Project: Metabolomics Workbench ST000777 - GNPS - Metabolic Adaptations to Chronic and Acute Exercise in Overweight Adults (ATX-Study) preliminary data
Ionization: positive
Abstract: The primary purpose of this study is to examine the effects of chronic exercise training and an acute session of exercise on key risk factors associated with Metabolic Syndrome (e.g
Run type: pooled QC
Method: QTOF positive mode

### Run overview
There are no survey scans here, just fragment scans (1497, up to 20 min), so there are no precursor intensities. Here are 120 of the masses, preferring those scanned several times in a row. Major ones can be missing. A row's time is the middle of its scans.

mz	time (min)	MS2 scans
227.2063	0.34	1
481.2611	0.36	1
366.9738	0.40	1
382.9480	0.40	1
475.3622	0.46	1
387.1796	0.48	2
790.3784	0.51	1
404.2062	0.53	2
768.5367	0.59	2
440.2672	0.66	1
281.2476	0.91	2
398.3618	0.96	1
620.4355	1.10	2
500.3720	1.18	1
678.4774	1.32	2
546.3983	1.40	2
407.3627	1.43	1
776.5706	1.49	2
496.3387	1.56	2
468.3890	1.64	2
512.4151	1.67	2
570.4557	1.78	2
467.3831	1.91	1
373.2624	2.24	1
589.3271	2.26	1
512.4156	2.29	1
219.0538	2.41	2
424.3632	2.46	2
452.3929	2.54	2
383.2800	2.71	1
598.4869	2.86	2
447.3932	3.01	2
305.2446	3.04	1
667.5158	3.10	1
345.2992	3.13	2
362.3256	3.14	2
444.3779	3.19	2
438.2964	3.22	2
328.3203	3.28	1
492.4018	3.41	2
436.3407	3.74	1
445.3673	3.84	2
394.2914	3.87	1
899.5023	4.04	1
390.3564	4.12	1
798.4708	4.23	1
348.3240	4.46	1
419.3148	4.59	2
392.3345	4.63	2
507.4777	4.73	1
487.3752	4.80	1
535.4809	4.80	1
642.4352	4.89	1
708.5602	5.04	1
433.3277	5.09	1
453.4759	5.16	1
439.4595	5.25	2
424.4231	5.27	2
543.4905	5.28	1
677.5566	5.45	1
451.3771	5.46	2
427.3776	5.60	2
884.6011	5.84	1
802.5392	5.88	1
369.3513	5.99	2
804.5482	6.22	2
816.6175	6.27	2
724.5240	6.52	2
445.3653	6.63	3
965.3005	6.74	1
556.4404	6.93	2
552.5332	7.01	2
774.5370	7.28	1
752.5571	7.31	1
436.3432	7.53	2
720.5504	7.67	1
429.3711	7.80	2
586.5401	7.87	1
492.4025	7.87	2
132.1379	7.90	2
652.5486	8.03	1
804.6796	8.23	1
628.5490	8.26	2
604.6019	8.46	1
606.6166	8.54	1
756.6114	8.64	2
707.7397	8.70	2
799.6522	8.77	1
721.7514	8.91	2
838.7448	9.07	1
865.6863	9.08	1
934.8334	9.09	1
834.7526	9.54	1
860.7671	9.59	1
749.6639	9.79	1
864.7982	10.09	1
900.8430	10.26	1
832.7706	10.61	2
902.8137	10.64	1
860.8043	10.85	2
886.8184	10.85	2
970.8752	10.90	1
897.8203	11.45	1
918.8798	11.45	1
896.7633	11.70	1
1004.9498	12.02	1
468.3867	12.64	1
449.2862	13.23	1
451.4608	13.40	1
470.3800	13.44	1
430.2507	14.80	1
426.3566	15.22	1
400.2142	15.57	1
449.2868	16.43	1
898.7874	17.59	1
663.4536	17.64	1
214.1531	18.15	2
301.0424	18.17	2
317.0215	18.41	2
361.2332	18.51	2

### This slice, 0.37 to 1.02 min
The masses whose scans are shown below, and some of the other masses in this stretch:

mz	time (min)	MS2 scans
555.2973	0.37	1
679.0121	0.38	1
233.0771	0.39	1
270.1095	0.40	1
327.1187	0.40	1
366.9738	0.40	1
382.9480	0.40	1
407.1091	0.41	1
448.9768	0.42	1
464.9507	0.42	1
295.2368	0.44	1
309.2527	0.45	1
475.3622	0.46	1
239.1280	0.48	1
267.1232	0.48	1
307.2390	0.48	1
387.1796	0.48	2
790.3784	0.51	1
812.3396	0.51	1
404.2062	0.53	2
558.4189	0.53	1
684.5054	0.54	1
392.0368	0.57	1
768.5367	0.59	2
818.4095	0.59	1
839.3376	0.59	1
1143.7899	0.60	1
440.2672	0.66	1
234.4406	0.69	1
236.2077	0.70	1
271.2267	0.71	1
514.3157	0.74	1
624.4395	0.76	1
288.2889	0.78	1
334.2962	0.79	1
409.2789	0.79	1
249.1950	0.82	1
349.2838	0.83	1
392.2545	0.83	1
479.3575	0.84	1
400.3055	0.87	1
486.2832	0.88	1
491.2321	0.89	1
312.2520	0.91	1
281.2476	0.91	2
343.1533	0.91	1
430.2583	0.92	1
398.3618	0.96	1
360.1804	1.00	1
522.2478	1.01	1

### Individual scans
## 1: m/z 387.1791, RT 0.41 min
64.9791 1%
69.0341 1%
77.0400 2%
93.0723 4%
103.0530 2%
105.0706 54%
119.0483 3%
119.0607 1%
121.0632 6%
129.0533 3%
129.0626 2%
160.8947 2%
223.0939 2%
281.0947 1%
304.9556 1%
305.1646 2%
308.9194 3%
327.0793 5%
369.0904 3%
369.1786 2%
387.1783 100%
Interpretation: [M+H]+ of C22H26O6; best candidate, uncertain: Cc1ccc(C2OC3COC(c4ccc(C)cc4)OC3C(C(O)CO)O2)cc1. This scan alone may not settle the call. (p = 0.51).
Peaks: m/z 387.1783 C22H27O6+ (precursor); m/z 119.0483 C8H7O+; m/z 105.0706 C8H9+
Candidates for C22H26O6 [M+H]+, with the chance of each: Cc1ccc(C2OC3COC(c4ccc(C)cc4)OC3C(C(O)CO)O2)cc1: 51%; Cc1ccccc1C1(C)OC2COC(c3ccccc3)OC2C(C(O)CO)O1: 4%; Cc1ccc(C2OCC(C3OC(c4ccc(C)cc4)OC3C(O)CO)O2)cc1: 4%; Cc1cccc(C2OC3COC(c4cccc(C)c4)OC3C(C(O)CO)O2)c1: 3%; none of these: 38%

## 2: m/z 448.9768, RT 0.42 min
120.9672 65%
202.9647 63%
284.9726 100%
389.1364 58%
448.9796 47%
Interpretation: Likely inorganic or metal-containing ion. (p = 0.65)

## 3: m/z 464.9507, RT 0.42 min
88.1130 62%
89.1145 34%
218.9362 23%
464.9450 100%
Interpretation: Likely inorganic or metal-containing ion. This scan alone may not settle the call. (p = 0.76)

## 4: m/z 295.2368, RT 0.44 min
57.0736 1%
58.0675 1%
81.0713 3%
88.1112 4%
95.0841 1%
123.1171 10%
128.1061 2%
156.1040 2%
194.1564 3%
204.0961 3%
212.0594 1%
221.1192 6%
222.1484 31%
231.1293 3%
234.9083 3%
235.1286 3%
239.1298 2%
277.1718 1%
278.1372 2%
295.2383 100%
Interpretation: Fragments with one fitting formula: 123.1171 C9H15+, 88.1112 C5H14N+. Tentative formulas, best first: C17H31N2O2+ 0.32. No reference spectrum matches.

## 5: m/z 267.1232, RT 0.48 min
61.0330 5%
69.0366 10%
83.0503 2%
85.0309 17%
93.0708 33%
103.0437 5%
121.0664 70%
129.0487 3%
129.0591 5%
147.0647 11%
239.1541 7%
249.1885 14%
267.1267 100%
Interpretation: Mass differences fit C6H10O4 to 121.0664. Fragments with one fitting formula: 93.0708 C7H9+. No formula scored well. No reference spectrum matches.

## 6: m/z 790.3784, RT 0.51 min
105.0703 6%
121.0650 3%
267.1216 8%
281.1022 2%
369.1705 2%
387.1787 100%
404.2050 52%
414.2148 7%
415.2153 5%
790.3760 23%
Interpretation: Appears at about the same time as scan 1, and the two masses fit one molecule, C22H26O6, as [M+H]+ there and [2M+NH4]+ here. So this ion is probably C44H56NO12+.
Peaks: m/z 790.3760 C44H56NO12+ (precursor); m/z 415.2153 C17H35O11+; m/z 404.2050 C22H30NO6+; m/z 387.1787 C22H27O6+; m/z 267.1216 C14H19O5+; m/z 105.0703 C8H9+

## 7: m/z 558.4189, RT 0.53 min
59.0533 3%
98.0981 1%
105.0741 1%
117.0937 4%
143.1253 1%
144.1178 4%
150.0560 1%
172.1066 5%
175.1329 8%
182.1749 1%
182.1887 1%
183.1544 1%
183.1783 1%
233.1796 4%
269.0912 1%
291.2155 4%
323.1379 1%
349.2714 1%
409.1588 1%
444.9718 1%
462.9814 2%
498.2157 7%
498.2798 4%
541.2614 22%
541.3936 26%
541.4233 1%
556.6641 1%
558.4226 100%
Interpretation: Ion formula C27H60NO10+; adduct and structure open. This scan alone may not settle the call.

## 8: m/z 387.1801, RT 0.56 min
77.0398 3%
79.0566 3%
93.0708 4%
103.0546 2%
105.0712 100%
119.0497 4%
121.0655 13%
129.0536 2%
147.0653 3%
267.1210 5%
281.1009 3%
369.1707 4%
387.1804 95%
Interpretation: Likely formula C22H26O6 ([M+H]+, ion C22H27O6+).

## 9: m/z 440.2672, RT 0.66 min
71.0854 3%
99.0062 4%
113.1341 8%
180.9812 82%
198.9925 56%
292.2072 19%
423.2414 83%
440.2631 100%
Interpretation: [M+NH4]+ of C20H38O7S, probably Docusate, CCCCC(CC)COC(=O)CC(C(=O)OCC(CC)CCCC)S(=O)(=O)O. (p = 0.75).
Peaks: m/z 440.2631 C20H42NO7S+ (precursor); m/z 423.2414 C20H39O7S+; m/z 180.9812 C4H5O6S+
Candidates for C20H38O7S [M+NH4]+, with the chance of each: Docusate, CCCCC(CC)COC(=O)CC(C(=O)OCC(CC)CCCC)S(=O)(=O)O: 75%; 1,4-dioctoxy-1,4-dioxobutane-2-sulfonic acid, CCCCCCCCOC(=O)CC(C(=O)OCCCCCCCC)S(=O)(=O)O: 4%; none of these: 21%

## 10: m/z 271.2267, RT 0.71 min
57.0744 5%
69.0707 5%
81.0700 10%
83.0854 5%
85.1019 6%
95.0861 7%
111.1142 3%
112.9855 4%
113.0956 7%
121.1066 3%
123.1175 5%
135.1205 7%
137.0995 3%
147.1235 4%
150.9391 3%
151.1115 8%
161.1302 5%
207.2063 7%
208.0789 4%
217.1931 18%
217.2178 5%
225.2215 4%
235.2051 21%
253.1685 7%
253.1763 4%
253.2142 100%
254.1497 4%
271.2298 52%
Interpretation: Mass differences fit 2 H2O to 235.2051. Fragments with one fitting formula: 95.0861 C7H11+, 85.1019 C6H13+, 83.0854 C6H11+, 81.0700 C6H9+, 69.0707 C5H9+. No formula scored well. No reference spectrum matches.

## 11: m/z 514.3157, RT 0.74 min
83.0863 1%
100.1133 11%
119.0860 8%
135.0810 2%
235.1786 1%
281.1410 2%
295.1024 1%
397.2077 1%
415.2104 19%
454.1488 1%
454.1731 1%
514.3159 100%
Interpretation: Fragments with one fitting formula: 135.0810 C9H11O+, 119.0860 C9H11+, 83.0863 C6H11+. No formula scored well. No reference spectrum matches.

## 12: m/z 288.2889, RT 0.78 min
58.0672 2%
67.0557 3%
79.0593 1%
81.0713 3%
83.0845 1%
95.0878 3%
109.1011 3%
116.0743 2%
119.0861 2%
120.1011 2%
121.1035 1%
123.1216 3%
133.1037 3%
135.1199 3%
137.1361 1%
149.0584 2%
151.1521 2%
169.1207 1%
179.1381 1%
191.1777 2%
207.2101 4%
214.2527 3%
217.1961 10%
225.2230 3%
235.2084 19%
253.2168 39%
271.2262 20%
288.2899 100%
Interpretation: Fragments with one fitting formula: 120.1011 C5H14NO2+. No formula scored well. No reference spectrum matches.

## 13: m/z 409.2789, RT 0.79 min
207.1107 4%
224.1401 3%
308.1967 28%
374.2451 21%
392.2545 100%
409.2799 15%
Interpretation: Ion formula probably C21H37N4O4+. (p = 0.89).
Peaks: m/z 409.2799 C21H37N4O4+ (precursor); m/z 392.2545 C21H34N3O4+; m/z 374.2451 C21H32N3O3+; m/z 308.1967 C16H26N3O3+
Candidates for C21H33N3O4 [M+NH4]+, with the chance of each: CC(C)(C)C(=O)Nc1cc(NC(=O)C(C)(C)C)c(O)c(NC(=O)C(C)(C)C)c1 (in silico): 17%; none of these: 83%

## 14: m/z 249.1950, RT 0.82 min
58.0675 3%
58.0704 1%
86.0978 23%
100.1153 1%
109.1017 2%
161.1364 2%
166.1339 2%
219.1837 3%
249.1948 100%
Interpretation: [M+H]+ of C15H24N2O; best candidate, uncertain: Trimecaine, CCN(CC)CC(=O)Nc1c(C)cc(C)cc1C.

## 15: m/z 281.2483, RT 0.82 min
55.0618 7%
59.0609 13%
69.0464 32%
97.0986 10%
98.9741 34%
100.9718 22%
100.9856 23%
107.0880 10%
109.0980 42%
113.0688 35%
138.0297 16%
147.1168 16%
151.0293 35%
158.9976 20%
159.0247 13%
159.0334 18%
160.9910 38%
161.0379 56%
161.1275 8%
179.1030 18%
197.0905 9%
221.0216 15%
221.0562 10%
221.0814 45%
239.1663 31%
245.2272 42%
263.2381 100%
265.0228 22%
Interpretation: Ion formula probably C18H33O2+. This scan alone may not settle the call.

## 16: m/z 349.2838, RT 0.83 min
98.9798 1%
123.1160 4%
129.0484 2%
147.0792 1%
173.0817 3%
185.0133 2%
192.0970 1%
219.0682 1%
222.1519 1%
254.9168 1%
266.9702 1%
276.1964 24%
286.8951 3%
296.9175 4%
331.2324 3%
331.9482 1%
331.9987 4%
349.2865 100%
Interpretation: Fragments with one fitting formula: 123.1160 C9H15+. Tentative formulas, best first: C21H37N2O2+ 0.09. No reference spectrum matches.

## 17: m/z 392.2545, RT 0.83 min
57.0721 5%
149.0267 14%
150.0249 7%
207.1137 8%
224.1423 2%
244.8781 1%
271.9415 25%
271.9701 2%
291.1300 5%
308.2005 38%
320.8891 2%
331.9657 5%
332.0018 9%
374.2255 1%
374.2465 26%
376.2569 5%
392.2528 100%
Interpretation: Ion formula C21H34N3O4+; adduct and structure open. This scan alone may not settle the call.

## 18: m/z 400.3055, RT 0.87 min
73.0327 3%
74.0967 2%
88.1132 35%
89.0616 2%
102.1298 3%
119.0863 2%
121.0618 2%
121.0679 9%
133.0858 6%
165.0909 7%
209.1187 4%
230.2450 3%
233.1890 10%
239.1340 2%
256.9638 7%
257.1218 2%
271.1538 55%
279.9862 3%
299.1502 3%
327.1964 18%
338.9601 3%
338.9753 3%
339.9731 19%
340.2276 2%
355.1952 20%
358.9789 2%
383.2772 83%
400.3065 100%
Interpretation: [M+NH4]+ of C22H38O5; best candidate, uncertain: Triton X-45(n=4), CC(C)(C)CC(C)(C)c1ccc(OCCOCCOCCOCCO)cc1. This scan alone may not settle the call. (p = 0.69).
Peaks: m/z 400.3065 C22H42NO5+ (precursor); m/z 383.2772 C22H39O5+; m/z 271.1538 C14H23O5+; m/z 165.0909 C10H13O2+
Candidates for C22H38O5 [M+NH4]+, with the chance of each: Triton X-45(n=4), CC(C)(C)CC(C)(C)c1ccc(OCCOCCOCCOCCO)cc1: 69%; none of these: 31%

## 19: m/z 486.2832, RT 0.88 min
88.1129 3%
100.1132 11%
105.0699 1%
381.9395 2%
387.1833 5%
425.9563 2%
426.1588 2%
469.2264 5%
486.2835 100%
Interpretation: Fragments with one fitting formula: 105.0699 C8H9+, 88.1129 C5H14N+. No formula scored well. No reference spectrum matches.

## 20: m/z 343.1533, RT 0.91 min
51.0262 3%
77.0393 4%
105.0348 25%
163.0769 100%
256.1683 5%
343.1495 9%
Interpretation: Ion formula probably C20H23O5+. This scan alone may not settle the call.

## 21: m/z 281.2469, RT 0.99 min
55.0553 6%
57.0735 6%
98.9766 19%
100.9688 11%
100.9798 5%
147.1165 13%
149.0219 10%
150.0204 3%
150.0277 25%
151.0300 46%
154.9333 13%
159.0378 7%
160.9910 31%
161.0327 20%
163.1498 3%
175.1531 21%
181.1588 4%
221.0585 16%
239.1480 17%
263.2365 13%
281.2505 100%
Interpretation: Mass differences fit H2O to 263.2365. No formula scored well. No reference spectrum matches.

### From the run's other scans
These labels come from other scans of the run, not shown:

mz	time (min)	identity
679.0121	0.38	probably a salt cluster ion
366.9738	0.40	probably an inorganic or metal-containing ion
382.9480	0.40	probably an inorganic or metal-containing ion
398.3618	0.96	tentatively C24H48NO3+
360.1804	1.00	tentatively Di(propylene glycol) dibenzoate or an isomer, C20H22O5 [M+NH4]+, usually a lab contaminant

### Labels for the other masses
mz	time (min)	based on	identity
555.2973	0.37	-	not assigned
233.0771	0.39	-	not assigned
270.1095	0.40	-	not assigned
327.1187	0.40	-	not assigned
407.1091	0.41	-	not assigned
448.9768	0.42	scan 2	probably an inorganic or metal-containing ion
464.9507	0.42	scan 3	probably an inorganic or metal-containing ion
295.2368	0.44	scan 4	not assigned
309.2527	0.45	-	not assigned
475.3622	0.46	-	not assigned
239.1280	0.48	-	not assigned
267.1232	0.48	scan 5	not assigned
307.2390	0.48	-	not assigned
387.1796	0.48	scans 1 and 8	tentatively Cc1ccc(C2OC3COC(c4ccc(C)cc4)OC3C(C(O)CO)O2)cc1, C22H26O6 [M+H]+
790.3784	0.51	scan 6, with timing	probably [2M+NH4]+ of the molecule that gives 387.1796 (C22H26O6)
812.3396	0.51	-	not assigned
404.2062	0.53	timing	probably [M+NH4]+ of the molecule that gives 387.1796 (C22H26O6)
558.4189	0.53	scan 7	probably C27H60NO10+
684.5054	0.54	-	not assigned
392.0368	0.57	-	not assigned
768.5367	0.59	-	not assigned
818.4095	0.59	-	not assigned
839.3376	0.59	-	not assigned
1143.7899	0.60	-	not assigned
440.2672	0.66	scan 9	likely Docusate, C20H38O7S [M+NH4]+, usually a lab contaminant
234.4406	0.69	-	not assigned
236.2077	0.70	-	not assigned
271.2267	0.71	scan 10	not assigned
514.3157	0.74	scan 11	not assigned
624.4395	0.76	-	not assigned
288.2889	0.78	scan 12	not assigned
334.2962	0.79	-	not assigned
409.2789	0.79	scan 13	tentatively C21H37N4O4+
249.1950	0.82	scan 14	tentatively Trimecaine, C15H24N2O [M+H]+
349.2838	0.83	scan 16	not assigned
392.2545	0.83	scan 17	probably C21H34N3O4+
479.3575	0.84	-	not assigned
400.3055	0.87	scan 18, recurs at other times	tentatively Triton X-45(n=4), C22H38O5 [M+NH4]+, usually a lab contaminant (perhaps background, or a peak's tail)
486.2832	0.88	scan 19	not assigned
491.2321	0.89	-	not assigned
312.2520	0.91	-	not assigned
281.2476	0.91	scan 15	tentatively C18H33O2+
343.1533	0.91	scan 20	tentatively C20H23O5+
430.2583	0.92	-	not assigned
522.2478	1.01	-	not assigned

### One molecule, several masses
- At 0.48 min, 3 masses probably come from one molecule, tentatively Cc1ccc(C2OC3COC(c4ccc(C)cc4)OC3C(C(O)CO)O2)cc1 (C22H26O6): 387.1796 [M+H]+, 404.2062 [M+NH4]+ and 790.3784 [2M+NH4]+.